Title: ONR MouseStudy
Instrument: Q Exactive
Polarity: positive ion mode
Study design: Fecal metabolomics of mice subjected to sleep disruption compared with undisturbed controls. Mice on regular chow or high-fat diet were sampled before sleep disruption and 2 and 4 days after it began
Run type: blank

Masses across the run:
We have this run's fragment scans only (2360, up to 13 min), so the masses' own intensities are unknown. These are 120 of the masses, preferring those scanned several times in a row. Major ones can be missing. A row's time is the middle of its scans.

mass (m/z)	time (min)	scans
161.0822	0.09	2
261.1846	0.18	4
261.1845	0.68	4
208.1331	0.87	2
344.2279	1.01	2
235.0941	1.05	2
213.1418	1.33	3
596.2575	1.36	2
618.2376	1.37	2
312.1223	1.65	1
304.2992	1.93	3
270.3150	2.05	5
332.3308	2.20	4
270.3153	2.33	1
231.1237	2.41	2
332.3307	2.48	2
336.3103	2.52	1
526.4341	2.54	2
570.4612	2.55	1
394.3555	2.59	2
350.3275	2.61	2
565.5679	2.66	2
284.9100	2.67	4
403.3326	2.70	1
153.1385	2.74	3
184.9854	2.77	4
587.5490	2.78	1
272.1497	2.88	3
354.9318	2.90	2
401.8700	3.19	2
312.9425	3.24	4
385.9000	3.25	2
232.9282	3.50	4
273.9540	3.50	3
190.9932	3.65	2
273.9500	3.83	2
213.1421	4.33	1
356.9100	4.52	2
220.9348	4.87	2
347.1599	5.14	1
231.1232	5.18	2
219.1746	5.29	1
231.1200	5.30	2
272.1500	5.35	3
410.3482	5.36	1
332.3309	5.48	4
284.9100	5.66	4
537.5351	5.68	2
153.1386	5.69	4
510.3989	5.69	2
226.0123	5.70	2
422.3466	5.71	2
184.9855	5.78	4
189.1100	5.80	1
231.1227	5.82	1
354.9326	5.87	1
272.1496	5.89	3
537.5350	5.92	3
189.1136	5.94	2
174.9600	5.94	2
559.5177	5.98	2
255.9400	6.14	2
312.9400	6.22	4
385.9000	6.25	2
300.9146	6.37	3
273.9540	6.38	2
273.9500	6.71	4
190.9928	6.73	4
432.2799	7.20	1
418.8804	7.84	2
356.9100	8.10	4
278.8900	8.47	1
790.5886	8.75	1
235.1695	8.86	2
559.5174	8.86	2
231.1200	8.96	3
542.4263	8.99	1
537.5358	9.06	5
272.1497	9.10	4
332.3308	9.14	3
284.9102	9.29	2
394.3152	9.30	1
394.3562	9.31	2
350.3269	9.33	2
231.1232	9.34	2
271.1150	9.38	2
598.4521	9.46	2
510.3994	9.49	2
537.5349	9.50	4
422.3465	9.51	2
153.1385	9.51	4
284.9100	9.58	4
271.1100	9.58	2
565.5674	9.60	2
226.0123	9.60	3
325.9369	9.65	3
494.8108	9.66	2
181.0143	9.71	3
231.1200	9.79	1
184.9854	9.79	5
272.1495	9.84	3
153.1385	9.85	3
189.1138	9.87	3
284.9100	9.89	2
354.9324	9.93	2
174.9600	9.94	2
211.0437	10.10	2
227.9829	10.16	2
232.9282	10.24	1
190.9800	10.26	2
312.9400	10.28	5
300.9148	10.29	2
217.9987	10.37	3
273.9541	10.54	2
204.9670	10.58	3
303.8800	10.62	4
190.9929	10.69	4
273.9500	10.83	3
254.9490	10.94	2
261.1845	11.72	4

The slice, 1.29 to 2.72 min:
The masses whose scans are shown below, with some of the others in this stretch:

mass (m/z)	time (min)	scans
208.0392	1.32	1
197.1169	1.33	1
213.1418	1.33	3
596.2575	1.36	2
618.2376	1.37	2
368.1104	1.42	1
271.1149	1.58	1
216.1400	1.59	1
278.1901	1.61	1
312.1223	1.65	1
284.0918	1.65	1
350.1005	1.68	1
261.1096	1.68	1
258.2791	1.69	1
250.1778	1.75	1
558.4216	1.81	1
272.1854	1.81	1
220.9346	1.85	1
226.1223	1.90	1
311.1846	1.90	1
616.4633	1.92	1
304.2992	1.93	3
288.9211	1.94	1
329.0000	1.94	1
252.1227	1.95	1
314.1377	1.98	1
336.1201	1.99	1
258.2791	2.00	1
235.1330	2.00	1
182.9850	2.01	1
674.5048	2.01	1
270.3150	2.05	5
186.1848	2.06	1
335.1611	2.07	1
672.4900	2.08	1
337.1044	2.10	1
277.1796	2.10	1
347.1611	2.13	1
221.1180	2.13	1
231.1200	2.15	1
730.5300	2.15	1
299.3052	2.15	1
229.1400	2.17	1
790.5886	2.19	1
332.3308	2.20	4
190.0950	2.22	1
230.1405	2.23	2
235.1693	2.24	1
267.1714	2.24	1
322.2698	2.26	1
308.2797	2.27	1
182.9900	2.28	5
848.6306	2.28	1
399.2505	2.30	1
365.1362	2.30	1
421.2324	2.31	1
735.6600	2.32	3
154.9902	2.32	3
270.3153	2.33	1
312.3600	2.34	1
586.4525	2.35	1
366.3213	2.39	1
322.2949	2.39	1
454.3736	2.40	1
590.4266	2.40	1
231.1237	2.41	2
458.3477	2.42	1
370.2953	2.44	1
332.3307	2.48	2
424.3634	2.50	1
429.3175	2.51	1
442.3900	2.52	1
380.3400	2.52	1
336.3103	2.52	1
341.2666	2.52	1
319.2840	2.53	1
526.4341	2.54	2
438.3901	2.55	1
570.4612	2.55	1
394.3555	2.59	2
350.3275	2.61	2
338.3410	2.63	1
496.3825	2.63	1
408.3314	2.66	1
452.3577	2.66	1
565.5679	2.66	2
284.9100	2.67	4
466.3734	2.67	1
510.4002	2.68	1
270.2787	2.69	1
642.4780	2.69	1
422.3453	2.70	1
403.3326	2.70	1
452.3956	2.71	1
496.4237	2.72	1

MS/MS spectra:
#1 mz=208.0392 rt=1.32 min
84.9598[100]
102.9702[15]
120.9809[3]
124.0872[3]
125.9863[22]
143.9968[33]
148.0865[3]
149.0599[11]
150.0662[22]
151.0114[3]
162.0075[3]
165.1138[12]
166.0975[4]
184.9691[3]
Reads as inorganic or metal-containing ion. Confidence 0.80.

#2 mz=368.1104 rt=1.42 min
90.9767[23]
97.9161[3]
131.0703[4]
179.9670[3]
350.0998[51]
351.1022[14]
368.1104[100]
Ion C18H19NNaO6+, likely [M+Na]+ of C18H19NO6; structure open. Confidence 0.75.

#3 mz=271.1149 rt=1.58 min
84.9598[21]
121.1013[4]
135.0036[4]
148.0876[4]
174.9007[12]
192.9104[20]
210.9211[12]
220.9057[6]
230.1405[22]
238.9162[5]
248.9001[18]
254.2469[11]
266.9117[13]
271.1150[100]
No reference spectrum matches. No confident formula.

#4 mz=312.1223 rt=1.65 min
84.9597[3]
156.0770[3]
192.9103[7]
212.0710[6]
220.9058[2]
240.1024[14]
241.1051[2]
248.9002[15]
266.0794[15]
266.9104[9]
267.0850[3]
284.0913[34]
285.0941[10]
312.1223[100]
The ion is C18H18NO4+. Another ion of the same compound would help confirm this.

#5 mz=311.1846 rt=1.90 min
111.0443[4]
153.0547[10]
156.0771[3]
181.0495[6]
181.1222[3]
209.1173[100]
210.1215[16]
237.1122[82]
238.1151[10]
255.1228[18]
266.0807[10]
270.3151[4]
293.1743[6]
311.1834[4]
Assigned ions: 237.1122 C13H17O4+, 209.1173 C12H17O3+. Ion C17H27O5+, likely [M+H]+ of C17H26O5; structure open. Confidence 0.82.

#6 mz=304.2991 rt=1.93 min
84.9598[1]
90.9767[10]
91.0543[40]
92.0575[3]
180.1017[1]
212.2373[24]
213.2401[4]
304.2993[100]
[M]+ of C21H38N; a weak lead is Benzododecinium, CCCCCCCCCCCC[N+](C)(C)Cc1ccccc1 or something close to it. The call may need more than this one scan. Confidence 0.66.

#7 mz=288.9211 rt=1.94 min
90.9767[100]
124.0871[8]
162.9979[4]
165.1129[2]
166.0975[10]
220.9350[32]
Reads as inorganic or metal-containing ion. Confidence 0.80.

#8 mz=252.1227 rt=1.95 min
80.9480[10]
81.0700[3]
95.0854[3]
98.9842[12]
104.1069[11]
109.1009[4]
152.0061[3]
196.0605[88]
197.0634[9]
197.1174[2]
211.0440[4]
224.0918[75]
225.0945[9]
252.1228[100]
Likely CCOC(=O)c1cc(C(=O)OCC)c(C)nc1C (C13H17NO4, [M+H]+). Confidence 0.74.
Chance of each structure for C13H17NO4 [M+H]+:
- 0.74 CCOC(=O)c1cc(C(=O)OCC)c(C)nc1C
- 0.26 something else

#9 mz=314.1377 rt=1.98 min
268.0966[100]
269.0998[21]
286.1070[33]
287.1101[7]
Best structure, with high confidence: Coumarin 314, CCOC(=O)c1cc2cc3c4c(c2oc1=O)CCCN4CCC3 (C18H19NO4, [M+H]+). Confidence 0.94.
Chance of each structure for C18H19NO4 [M+H]+:
- 0.94 Coumarin 314, CCOC(=O)c1cc2cc3c4c(c2oc1=O)CCCN4CCC3
- 0.06 something else

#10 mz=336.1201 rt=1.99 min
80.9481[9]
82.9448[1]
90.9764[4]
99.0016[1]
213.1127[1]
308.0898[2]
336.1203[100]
Comes out with scan 9, and the two masses fit one molecule, C18H19NO4, as [M+H]+ there and [M+Na]+ here. That would make the ion C18H19NNaO4+.

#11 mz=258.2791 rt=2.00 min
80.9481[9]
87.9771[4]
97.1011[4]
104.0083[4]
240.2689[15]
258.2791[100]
Ion C16H36NO+, likely [M+H]+ of C16H35NO; structure open. Confidence 0.79.
Chance of each structure for C16H35NO [M+H]+:
- 0.28 1-aminohexadecan-2-ol, CCCCCCCCCCCCCCC(O)CN
- 0.06 16-aminohexadecan-1-ol, NCCCCCCCCCCCCCCCCO
- 0.66 something else

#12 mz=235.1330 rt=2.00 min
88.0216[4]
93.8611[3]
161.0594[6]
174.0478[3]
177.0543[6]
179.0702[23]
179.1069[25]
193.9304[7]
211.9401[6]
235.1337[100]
Best ion formula, uncertain: C14H19O3+. Confidence 0.85.
Chance of each structure for C14H18O3 [M+H]+:
- 0.14 5,6-diethoxy-2-methyl-2,3-dihydroinden-1-one, CCOc1cc2c(cc1OCC)C(=O)C(C)C2
- 0.06 7-butan-2-yloxy-4-methyl-3,4-dihydrochromen-2-one, CCC(C)Oc1ccc2c(c1)OC(=O)CC2C
- 0.04 Pestalotionol, CC(=O)c1c(C)cc(O)c(CC=C(C)C)c1O
- 0.04 6-butyl-7-hydroxy-3,4-dihydro-2H-chromene-2-carbaldehyde, CCCCc1cc2c(cc1O)OC(C=O)CC2
- 0.04 CC(=O)c1c(O)cc2c(c1C)CCC(C)(C)O2
- 0.68 something else

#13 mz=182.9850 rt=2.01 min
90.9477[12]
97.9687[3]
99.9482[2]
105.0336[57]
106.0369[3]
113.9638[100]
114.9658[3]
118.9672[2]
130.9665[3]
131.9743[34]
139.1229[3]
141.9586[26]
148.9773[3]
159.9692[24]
Reads as inorganic or metal-containing ion. Confidence 0.80.

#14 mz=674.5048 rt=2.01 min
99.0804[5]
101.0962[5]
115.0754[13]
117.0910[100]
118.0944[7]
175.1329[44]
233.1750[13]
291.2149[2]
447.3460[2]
Assigned ions: 233.1750 C12H25O4+, 175.1329 C9H19O3+, 117.0910 C6H13O2+. Likely PPG (11), CC(O)COC(C)COC(C)COC(C)COC(C)COC(C)COC(C)COC(C)COC(C)COC(C)COC(C)CO or a close isomer (C33H68O12, [M+NH4]+). Confidence 0.80.
Chance of each structure for C33H68O12 [M+NH4]+:
- 0.35 PPG (11), CC(O)COC(C)COC(C)COC(C)COC(C)COC(C)COC(C)COC(C)COC(C)COC(C)COC(C)CO
- 0.65 something else

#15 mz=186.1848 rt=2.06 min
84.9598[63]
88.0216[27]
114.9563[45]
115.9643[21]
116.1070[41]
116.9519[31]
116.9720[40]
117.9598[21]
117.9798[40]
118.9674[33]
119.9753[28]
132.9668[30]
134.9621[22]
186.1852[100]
Ion C11H24NO+, likely [M+H]+ of C11H23NO; structure open. Some main peaks are unassigned, so the spectrum may be mixed.

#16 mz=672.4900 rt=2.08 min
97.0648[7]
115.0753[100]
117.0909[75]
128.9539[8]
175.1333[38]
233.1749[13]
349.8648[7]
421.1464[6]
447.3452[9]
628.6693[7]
Ion C33H70NO12+, likely [M+NH4]+ of C33H66O12; structure open. Confidence 0.83.
Chance of each structure for C33H66O12 [M+NH4]+:
- 0.13 CC(O)COC(C)COC(C)COC(C)COC(C)COC(C)COC(C)COC(C)COC(C)COC(C)COCC1CO1 (in silico)
- 0.87 something else

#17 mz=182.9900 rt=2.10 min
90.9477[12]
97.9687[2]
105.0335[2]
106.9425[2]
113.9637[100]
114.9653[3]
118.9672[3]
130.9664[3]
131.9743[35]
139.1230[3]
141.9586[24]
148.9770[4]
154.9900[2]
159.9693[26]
Reads as inorganic or metal-containing ion. Confidence 0.80.

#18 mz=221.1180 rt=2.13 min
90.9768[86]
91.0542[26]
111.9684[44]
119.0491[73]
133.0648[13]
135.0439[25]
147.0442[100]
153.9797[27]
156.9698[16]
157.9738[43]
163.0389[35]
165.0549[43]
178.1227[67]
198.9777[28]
Ion C13H17O3+, likely [M+H]+ of C13H16O3; structure open.

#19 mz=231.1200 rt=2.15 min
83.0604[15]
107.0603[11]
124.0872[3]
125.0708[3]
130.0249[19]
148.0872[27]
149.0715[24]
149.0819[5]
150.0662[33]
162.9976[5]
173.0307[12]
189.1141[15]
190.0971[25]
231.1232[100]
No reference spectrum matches. No confident formula.

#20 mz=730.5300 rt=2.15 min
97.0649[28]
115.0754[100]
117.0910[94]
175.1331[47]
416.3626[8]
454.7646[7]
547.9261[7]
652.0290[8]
Peaks explained: 175.1331 C9H19O3+, 117.0910 C6H13O2+, 115.0754 C6H11O2+, 97.0649 C6H9O+. Ion C36H76NO13+, likely [M+NH4]+ of C36H72O13; structure open. Confidence 0.77.
Chance of each structure for C36H72O13 [M+NH4]+:
- 0.11 CC(O)COC(C)COC(C)COC(C)COC(C)COC(C)COC(C)COC(C)COC(C)COC(C)COC(C)COCC1CO1 (in silico)
- 0.89 something else

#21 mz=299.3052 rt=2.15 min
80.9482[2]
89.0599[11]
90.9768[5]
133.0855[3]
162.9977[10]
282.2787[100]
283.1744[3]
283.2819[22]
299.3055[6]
Ion C18H39N2O+, likely [M+H]+ of C18H38N2O; structure open. Confidence 0.82.
Chance of each structure for C18H38N2O [M+H]+:
- 0.27 N-(2-aminoethyl)hexadecanamide, CCCCCCCCCCCCCCCC(=O)NCCN
- 0.08 CCCCCCCCCCCCCCC(=O)NCCCN (in silico)
- 0.65 something else

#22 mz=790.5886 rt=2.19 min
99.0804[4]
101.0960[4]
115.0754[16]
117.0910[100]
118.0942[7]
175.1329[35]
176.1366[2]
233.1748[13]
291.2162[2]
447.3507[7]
[M+NH4]+ of C39H80O14; a weak lead is CC(O)COC(C)COC(C)COC(C)COC(C)COC(C)COC(C)COC(C)COC(C)COC(C)COC(C)COC(C)COC(C)CO or something close to it. Confidence 0.52.
Chance of each structure for C39H80O14 [M+NH4]+:
- 0.47 CC(O)COC(C)COC(C)COC(C)COC(C)COC(C)COC(C)COC(C)COC(C)COC(C)COC(C)COC(C)COC(C)CO
- 0.53 something else

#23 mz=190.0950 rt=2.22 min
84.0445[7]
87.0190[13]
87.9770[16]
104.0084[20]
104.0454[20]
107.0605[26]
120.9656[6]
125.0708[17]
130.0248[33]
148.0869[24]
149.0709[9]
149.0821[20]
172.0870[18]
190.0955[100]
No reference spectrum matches. No confident formula.

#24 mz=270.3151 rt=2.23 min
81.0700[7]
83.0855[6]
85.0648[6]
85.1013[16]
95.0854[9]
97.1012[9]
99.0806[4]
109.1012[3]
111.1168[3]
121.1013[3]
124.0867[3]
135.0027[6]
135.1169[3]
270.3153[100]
The ion is C18H40N+.

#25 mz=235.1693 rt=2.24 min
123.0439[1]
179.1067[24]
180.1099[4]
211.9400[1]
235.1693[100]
Likely 3,5-Ditert-butyl-4-hydroxybenzaldehyde, CC(C)(C)c1cc(C=O)cc(C(C)(C)C)c1O (C15H22O2, [M+H]+). Confidence 0.70.
Chance of each structure for C15H22O2 [M+H]+:
- 0.70 3,5-Ditert-butyl-4-hydroxybenzaldehyde, CC(C)(C)c1cc(C=O)cc(C(C)(C)C)c1O
- 0.05 3,5-Di-tert-butylsalicylaldehyde, CC(C)(C)c1cc(C=O)c(O)c(C(C)(C)C)c1
- 0.25 something else

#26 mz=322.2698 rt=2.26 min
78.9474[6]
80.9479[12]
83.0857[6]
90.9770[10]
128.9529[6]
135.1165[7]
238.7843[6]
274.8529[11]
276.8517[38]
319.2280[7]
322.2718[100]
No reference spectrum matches. No confident formula.

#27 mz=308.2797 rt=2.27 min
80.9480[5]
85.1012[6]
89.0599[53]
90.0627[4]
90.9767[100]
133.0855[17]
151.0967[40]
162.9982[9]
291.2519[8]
Ion C16H38NO4+, likely [M+NH4]+ of C16H34O4; structure open. Confidence 0.93. Class: Organooxygen compounds.
Chance of each structure for C16H34O4 [M+NH4]+:
- 0.49 2-[2-(2-decoxyethoxy)ethoxy]ethanol, CCCCCCCCCCOCCOCCOCCO
- 0.14 2-[2-[2-(8-methylnonoxy)ethoxy]ethoxy]ethanol, CC(C)CCCCCCCOCCOCCOCCO
- 0.06 2-[2-[2-(3-methylnonoxy)ethoxy]ethoxy]ethanol, CCCCCCC(C)CCOCCOCCOCCO
- 0.04 2-[2-[2-(7-methylnonoxy)ethoxy]ethoxy]ethanol, CCC(C)CCCCCCOCCOCCOCCO
- 0.27 something else

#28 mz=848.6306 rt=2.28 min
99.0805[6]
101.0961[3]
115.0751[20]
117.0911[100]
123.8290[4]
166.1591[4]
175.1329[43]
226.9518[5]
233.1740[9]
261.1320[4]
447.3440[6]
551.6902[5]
Fragments: 175.1329 C9H19O3+, 117.0911 C6H13O2+, 115.0751 C6H11O2+. Likely CC(O)COC(C)COC(C)COC(C)COC(C)COC(C)COC(C)COC(C)COC(C)COC(C)COC(C)COC(C)COC(C)COC(C)CO (C42H86O15, [M+NH4]+). Confidence 0.77. Class: Organooxygen compounds.
Chance of each structure for C42H86O15 [M+NH4]+:
- 0.77 CC(O)COC(C)COC(C)COC(C)COC(C)COC(C)COC(C)COC(C)COC(C)COC(C)COC(C)COC(C)COC(C)COC(C)CO
- 0.23 something else

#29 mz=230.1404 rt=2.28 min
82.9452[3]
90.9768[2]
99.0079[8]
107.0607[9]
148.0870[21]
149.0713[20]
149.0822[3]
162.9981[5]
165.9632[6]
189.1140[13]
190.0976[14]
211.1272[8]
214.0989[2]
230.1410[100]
Fragments: 189.1140 C10H13N4+, 149.0822 C7H9N4+, 148.0870 C8H10N3+, 107.0607 C6H7N2+. Best ion formula, uncertain: C12H16N5+.

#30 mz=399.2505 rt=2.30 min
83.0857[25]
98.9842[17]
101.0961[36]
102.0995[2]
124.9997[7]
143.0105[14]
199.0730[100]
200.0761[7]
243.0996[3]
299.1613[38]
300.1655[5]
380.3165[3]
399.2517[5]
Level 2: Tri(butoxyethyl)phosphate | C18H39O7P | [M+H]+ | CCCCOCCOP(=O)(OCCOCCCC)OCCOCCCC

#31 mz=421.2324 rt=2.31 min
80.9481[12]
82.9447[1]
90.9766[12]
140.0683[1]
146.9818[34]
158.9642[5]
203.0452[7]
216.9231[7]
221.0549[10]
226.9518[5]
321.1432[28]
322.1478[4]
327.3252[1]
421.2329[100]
Comes out with scan 30, and together they fit one molecule, C18H39O7P, as [M+H]+ there and [M+Na]+ here. Fragment formulas: 321.1432 C12H27NaO6P+, 221.0549 C6H15NaO5P+, 203.0452 C6H13NaO4P+, 146.9818 C2H5NaO4P+. Likely Tri(butoxyethyl)phosphate, CCCCOCCOP(=O)(OCCOCCCC)OCCOCCCC (C18H39O7P, [M+Na]+). Confidence 0.78.
Chance of each structure for C18H39O7P [M+Na]+:
- 0.78 Tri(butoxyethyl)phosphate, CCCCOCCOP(=O)(OCCOCCCC)OCCOCCCC
- 0.22 something else

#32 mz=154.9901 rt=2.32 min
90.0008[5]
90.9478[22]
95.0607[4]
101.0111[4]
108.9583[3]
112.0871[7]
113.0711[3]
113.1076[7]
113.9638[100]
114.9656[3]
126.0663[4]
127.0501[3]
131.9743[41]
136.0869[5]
Likely iron adduct ion: FeC4H7N2O+. Confidence 0.96.

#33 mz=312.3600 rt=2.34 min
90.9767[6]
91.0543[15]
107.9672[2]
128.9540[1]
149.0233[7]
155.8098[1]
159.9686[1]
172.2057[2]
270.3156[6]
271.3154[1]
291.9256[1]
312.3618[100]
Best ion formula, uncertain: C21H46N+. This scan alone may not settle the call.

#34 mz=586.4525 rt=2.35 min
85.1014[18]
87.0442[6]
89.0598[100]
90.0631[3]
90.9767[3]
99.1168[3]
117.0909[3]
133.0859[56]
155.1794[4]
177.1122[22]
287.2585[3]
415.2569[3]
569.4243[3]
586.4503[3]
[M+NH4]+ of C29H60O10; a weak lead is CCCCCCCCCCCOCCOCCOCCOCCOCCOCCOCCOCCOCCO or something close to it. Confidence 0.56.

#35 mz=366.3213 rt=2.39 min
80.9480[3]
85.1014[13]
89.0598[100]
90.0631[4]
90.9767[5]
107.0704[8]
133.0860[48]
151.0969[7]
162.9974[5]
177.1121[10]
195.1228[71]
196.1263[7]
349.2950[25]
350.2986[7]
[M+NH4]+ of C19H40O5; a weak lead is 2-[2-[2-(2-undecoxyethoxy)ethoxy]ethoxy]ethanol, CCCCCCCCCCCOCCOCCOCCOCCO or something close to it. Confidence 0.51.
Chance of each structure for C19H40O5 [M+NH4]+:
- 0.31 2-[2-[2-(2-undecoxyethoxy)ethoxy]ethoxy]ethanol, CCCCCCCCCCCOCCOCCOCCOCCO
- 0.69 something else

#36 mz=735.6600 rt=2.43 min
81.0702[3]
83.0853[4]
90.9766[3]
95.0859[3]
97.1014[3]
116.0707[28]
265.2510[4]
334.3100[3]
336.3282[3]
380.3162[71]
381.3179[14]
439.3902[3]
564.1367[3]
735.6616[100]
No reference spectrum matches. Formula candidates: C45H87N2O5+, score 0.18.

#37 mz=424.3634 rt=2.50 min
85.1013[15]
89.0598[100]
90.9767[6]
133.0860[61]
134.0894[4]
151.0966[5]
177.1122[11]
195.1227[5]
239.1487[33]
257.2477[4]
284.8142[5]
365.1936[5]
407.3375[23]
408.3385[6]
Laureth-5, CCCCCCCCCCCCOCCOCCOCCOCCOCCO or a close isomer (C22H46O6, [M+NH4]+). Confidence 0.93.
Chance of each structure for C22H46O6 [M+NH4]+:
- 0.47 Laureth-5, CCCCCCCCCCCCOCCOCCOCCOCCOCCO
- 0.53 something else

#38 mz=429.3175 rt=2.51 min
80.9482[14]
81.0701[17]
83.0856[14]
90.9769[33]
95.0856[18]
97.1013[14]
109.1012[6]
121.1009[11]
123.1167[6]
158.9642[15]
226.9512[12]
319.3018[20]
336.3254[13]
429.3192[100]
Comes out with scan 37, and together they fit one molecule, C22H46O6, as [M+NH4]+ there and [M+Na]+ here. The ion is then C22H46NaO6+.

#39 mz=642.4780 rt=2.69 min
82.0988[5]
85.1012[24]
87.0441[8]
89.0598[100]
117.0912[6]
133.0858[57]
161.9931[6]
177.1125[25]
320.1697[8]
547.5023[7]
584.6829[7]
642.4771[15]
Ion C32H68NO11+, likely [M+NH4]+ of C32H64O11; structure open. Confidence 0.82.
Chance of each structure:
- 0.14 CCCCCCCCCCCCOCCOCCOCCOCCOCCOCCOCCOCCOCCC(=O)OC as [M+NH4]+
- 0.14 CCCCCCCCCCCCOCCOCCOCCOCCOCCOCCOCCOCCOCCOC(C)=O as [M+NH4]+
- 0.06 CCCCCCCCCCOCCOCCOCCOCCOCCOCCOCCOCCOCCOCCOCCN as [M+H]+
- 0.04 CCCCCCCCCCCCCC(=O)OCCOCCOCCOCCOCCOCCOCCOCCOCCO as [M+NH4]+
- 0.62 something else

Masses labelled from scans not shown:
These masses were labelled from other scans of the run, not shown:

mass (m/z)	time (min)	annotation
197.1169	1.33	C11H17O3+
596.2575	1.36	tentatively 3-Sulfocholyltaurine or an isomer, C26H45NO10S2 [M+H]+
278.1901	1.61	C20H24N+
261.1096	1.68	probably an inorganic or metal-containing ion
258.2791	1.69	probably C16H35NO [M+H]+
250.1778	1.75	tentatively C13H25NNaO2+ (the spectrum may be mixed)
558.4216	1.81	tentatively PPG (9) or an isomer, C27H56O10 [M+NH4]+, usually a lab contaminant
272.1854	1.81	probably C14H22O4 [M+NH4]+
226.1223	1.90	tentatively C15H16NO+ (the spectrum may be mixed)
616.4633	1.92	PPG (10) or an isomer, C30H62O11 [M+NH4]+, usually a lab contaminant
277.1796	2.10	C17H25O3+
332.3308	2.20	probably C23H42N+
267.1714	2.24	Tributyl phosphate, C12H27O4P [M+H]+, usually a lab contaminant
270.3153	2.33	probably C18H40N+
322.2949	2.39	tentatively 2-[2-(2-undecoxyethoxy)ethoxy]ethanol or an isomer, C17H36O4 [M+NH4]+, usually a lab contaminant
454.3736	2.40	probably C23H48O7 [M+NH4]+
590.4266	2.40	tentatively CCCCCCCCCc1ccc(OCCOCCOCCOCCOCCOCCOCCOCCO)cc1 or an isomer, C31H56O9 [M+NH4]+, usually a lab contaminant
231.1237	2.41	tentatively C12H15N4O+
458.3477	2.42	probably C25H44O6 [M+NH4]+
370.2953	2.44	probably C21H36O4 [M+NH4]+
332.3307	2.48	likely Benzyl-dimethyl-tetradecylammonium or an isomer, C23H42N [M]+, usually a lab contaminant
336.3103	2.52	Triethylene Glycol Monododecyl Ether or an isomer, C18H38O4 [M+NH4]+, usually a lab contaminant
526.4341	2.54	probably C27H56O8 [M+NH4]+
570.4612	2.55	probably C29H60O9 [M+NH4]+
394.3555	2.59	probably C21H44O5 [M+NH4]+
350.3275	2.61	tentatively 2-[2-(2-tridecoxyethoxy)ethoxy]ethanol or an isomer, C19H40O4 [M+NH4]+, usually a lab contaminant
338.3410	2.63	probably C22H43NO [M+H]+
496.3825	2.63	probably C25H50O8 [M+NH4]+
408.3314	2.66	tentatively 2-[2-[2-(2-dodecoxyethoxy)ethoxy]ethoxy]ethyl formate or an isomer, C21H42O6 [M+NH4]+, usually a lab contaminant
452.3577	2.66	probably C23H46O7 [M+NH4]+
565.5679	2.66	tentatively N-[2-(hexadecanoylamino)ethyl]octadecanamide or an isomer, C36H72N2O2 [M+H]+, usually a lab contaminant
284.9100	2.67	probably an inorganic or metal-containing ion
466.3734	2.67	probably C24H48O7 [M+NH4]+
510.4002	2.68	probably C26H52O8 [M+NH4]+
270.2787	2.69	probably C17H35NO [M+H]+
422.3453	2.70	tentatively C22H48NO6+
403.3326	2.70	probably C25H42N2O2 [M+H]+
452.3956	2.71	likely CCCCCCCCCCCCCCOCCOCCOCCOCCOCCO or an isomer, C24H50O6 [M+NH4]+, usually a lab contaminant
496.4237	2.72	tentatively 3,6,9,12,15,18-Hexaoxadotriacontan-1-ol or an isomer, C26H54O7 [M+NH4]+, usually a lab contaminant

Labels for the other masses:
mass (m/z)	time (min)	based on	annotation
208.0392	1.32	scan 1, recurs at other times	probably an inorganic or metal-containing ion (perhaps background, or a peak's tail)
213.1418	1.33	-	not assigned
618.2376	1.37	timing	probably [M+Na]+ of the molecule that gives 596.2575 (tentatively 3-Sulfocholyltaurine or an isomer)
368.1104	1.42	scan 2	probably C18H19NO6 [M+Na]+
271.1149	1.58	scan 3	not assigned
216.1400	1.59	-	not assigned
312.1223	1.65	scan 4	probably C18H18NO4+
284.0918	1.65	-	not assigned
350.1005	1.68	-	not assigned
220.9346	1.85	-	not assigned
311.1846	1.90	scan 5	probably C17H26O5 [M+H]+
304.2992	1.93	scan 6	tentatively Benzododecinium or an isomer, C21H38N [M]+, usually a lab contaminant
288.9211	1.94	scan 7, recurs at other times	probably an inorganic or metal-containing ion (perhaps background, or a peak's tail)
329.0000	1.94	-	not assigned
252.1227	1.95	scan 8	likely CCOC(=O)c1cc(C(=O)OCC)c(C)nc1C, C13H17NO4 [M+H]+
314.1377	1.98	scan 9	Coumarin 314, C18H19NO4 [M+H]+, usually a lab contaminant
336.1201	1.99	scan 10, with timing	probably [M+Na]+ of the molecule that gives 314.1377 (Coumarin 314), usually a lab contaminant
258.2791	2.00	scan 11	probably C16H35NO [M+H]+
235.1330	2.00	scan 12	tentatively C14H19O3+
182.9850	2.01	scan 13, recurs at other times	probably an inorganic or metal-containing ion (perhaps background, or a peak's tail)
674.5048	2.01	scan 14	likely PPG (11) or an isomer, C33H68O12 [M+NH4]+, usually a lab contaminant
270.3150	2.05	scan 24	probably C18H40N+
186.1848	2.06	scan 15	probably C11H23NO [M+H]+ (the spectrum may be mixed)
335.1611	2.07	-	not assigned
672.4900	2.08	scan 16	probably C33H66O12 [M+NH4]+
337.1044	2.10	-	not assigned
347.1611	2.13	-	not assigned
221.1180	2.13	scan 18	probably C13H16O3 [M+H]+
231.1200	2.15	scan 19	not assigned
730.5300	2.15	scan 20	probably C36H72O13 [M+NH4]+
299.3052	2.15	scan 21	probably C18H38N2O [M+H]+
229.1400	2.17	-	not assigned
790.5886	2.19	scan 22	tentatively CC(O)COC(C)COC(C)COC(C)COC(C)COC(C)COC(C)COC(C)COC(C)COC(C)COC(C)COC(C)COC(C)CO or an isomer, C39H80O14 [M+NH4]+, usually a lab contaminant
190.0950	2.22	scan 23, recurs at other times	not assigned (perhaps background, or a peak's tail)
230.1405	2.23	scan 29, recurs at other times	tentatively C12H16N5+ (perhaps background, or a peak's tail)
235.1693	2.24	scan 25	likely 3,5-Ditert-butyl-4-hydroxybenzaldehyde, C15H22O2 [M+H]+, usually a lab contaminant
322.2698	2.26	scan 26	not assigned
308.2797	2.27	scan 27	probably C16H34O4 [M+NH4]+
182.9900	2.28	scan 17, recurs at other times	probably an inorganic or metal-containing ion (perhaps background, or a peak's tail)
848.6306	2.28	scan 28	likely CC(O)COC(C)COC(C)COC(C)COC(C)COC(C)COC(C)COC(C)COC(C)COC(C)COC(C)COC(C)COC(C)COC(C)CO, C42H86O15 [M+NH4]+, usually a lab contaminant
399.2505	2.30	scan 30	putatively Tri(butoxyethyl)phosphate, C18H39O7P [M+H]+, usually a lab contaminant
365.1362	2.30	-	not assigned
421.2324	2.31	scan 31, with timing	probably [M+Na]+ of the molecule that gives 399.2505 (putatively Tri(butoxyethyl)phosphate), usually a lab contaminant
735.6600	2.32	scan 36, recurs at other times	not assigned (perhaps background, or a peak's tail)
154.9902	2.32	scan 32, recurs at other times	probably an iron adduct ion (perhaps background, or a peak's tail)
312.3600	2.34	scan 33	tentatively C21H46N+
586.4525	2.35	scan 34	tentatively CCCCCCCCCCCOCCOCCOCCOCCOCCOCCOCCOCCOCCO or an isomer, C29H60O10 [M+NH4]+, usually a lab contaminant
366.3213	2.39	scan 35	tentatively 2-[2-[2-(2-undecoxyethoxy)ethoxy]ethoxy]ethanol or an isomer, C19H40O5 [M+NH4]+, usually a lab contaminant
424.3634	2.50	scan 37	Laureth-5 or an isomer, C22H46O6 [M+NH4]+, usually a lab contaminant
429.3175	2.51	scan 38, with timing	probably [M+Na]+ of the molecule that gives 424.3634 (Laureth-5 or an isomer), usually a lab contaminant
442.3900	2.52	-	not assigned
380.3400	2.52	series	likely an ethoxylated polymer, one of a series with steps of C2H4O
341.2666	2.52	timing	probably [M+Na]+ of the molecule that gives 336.3103 (Triethylene Glycol Monododecyl Ether or an isomer), usually a lab contaminant
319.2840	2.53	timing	probably [M+H]+ of the molecule that gives 336.3103 (Triethylene Glycol Monododecyl Ether or an isomer), usually a lab contaminant
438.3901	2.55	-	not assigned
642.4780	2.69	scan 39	probably C32H64O11 [M+NH4]+

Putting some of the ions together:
- At 1.36 min, 2 masses probably come from one molecule, tentatively 3-Sulfocholyltaurine or an isomer (C26H45NO10S2): 596.2575 [M+H]+ and 618.2376 [M+Na]+.
- At 1.98 min, 2 masses probably come from one molecule, Coumarin 314 (C18H19NO4), usually a lab contaminant: 314.1377 [M+H]+ and 336.1201 [M+Na]+.
- At 2.30 min, 2 masses probably come from one molecule, putatively Tri(butoxyethyl)phosphate (C18H39O7P), usually a lab contaminant: 399.2505 [M+H]+ and 421.2324 [M+Na]+.
- At 2.50 min, 2 masses probably come from one molecule, Laureth-5 or an isomer (C22H46O6), usually a lab contaminant: 424.3634 [M+NH4]+ and 429.3175 [M+Na]+.
- At 2.52 min, 3 masses probably come from one molecule, Triethylene Glycol Monododecyl Ether or an isomer (C18H38O4), usually a lab contaminant: 336.3103 [M+NH4]+, 319.2840 [M+H]+ and 341.2666 [M+Na]+.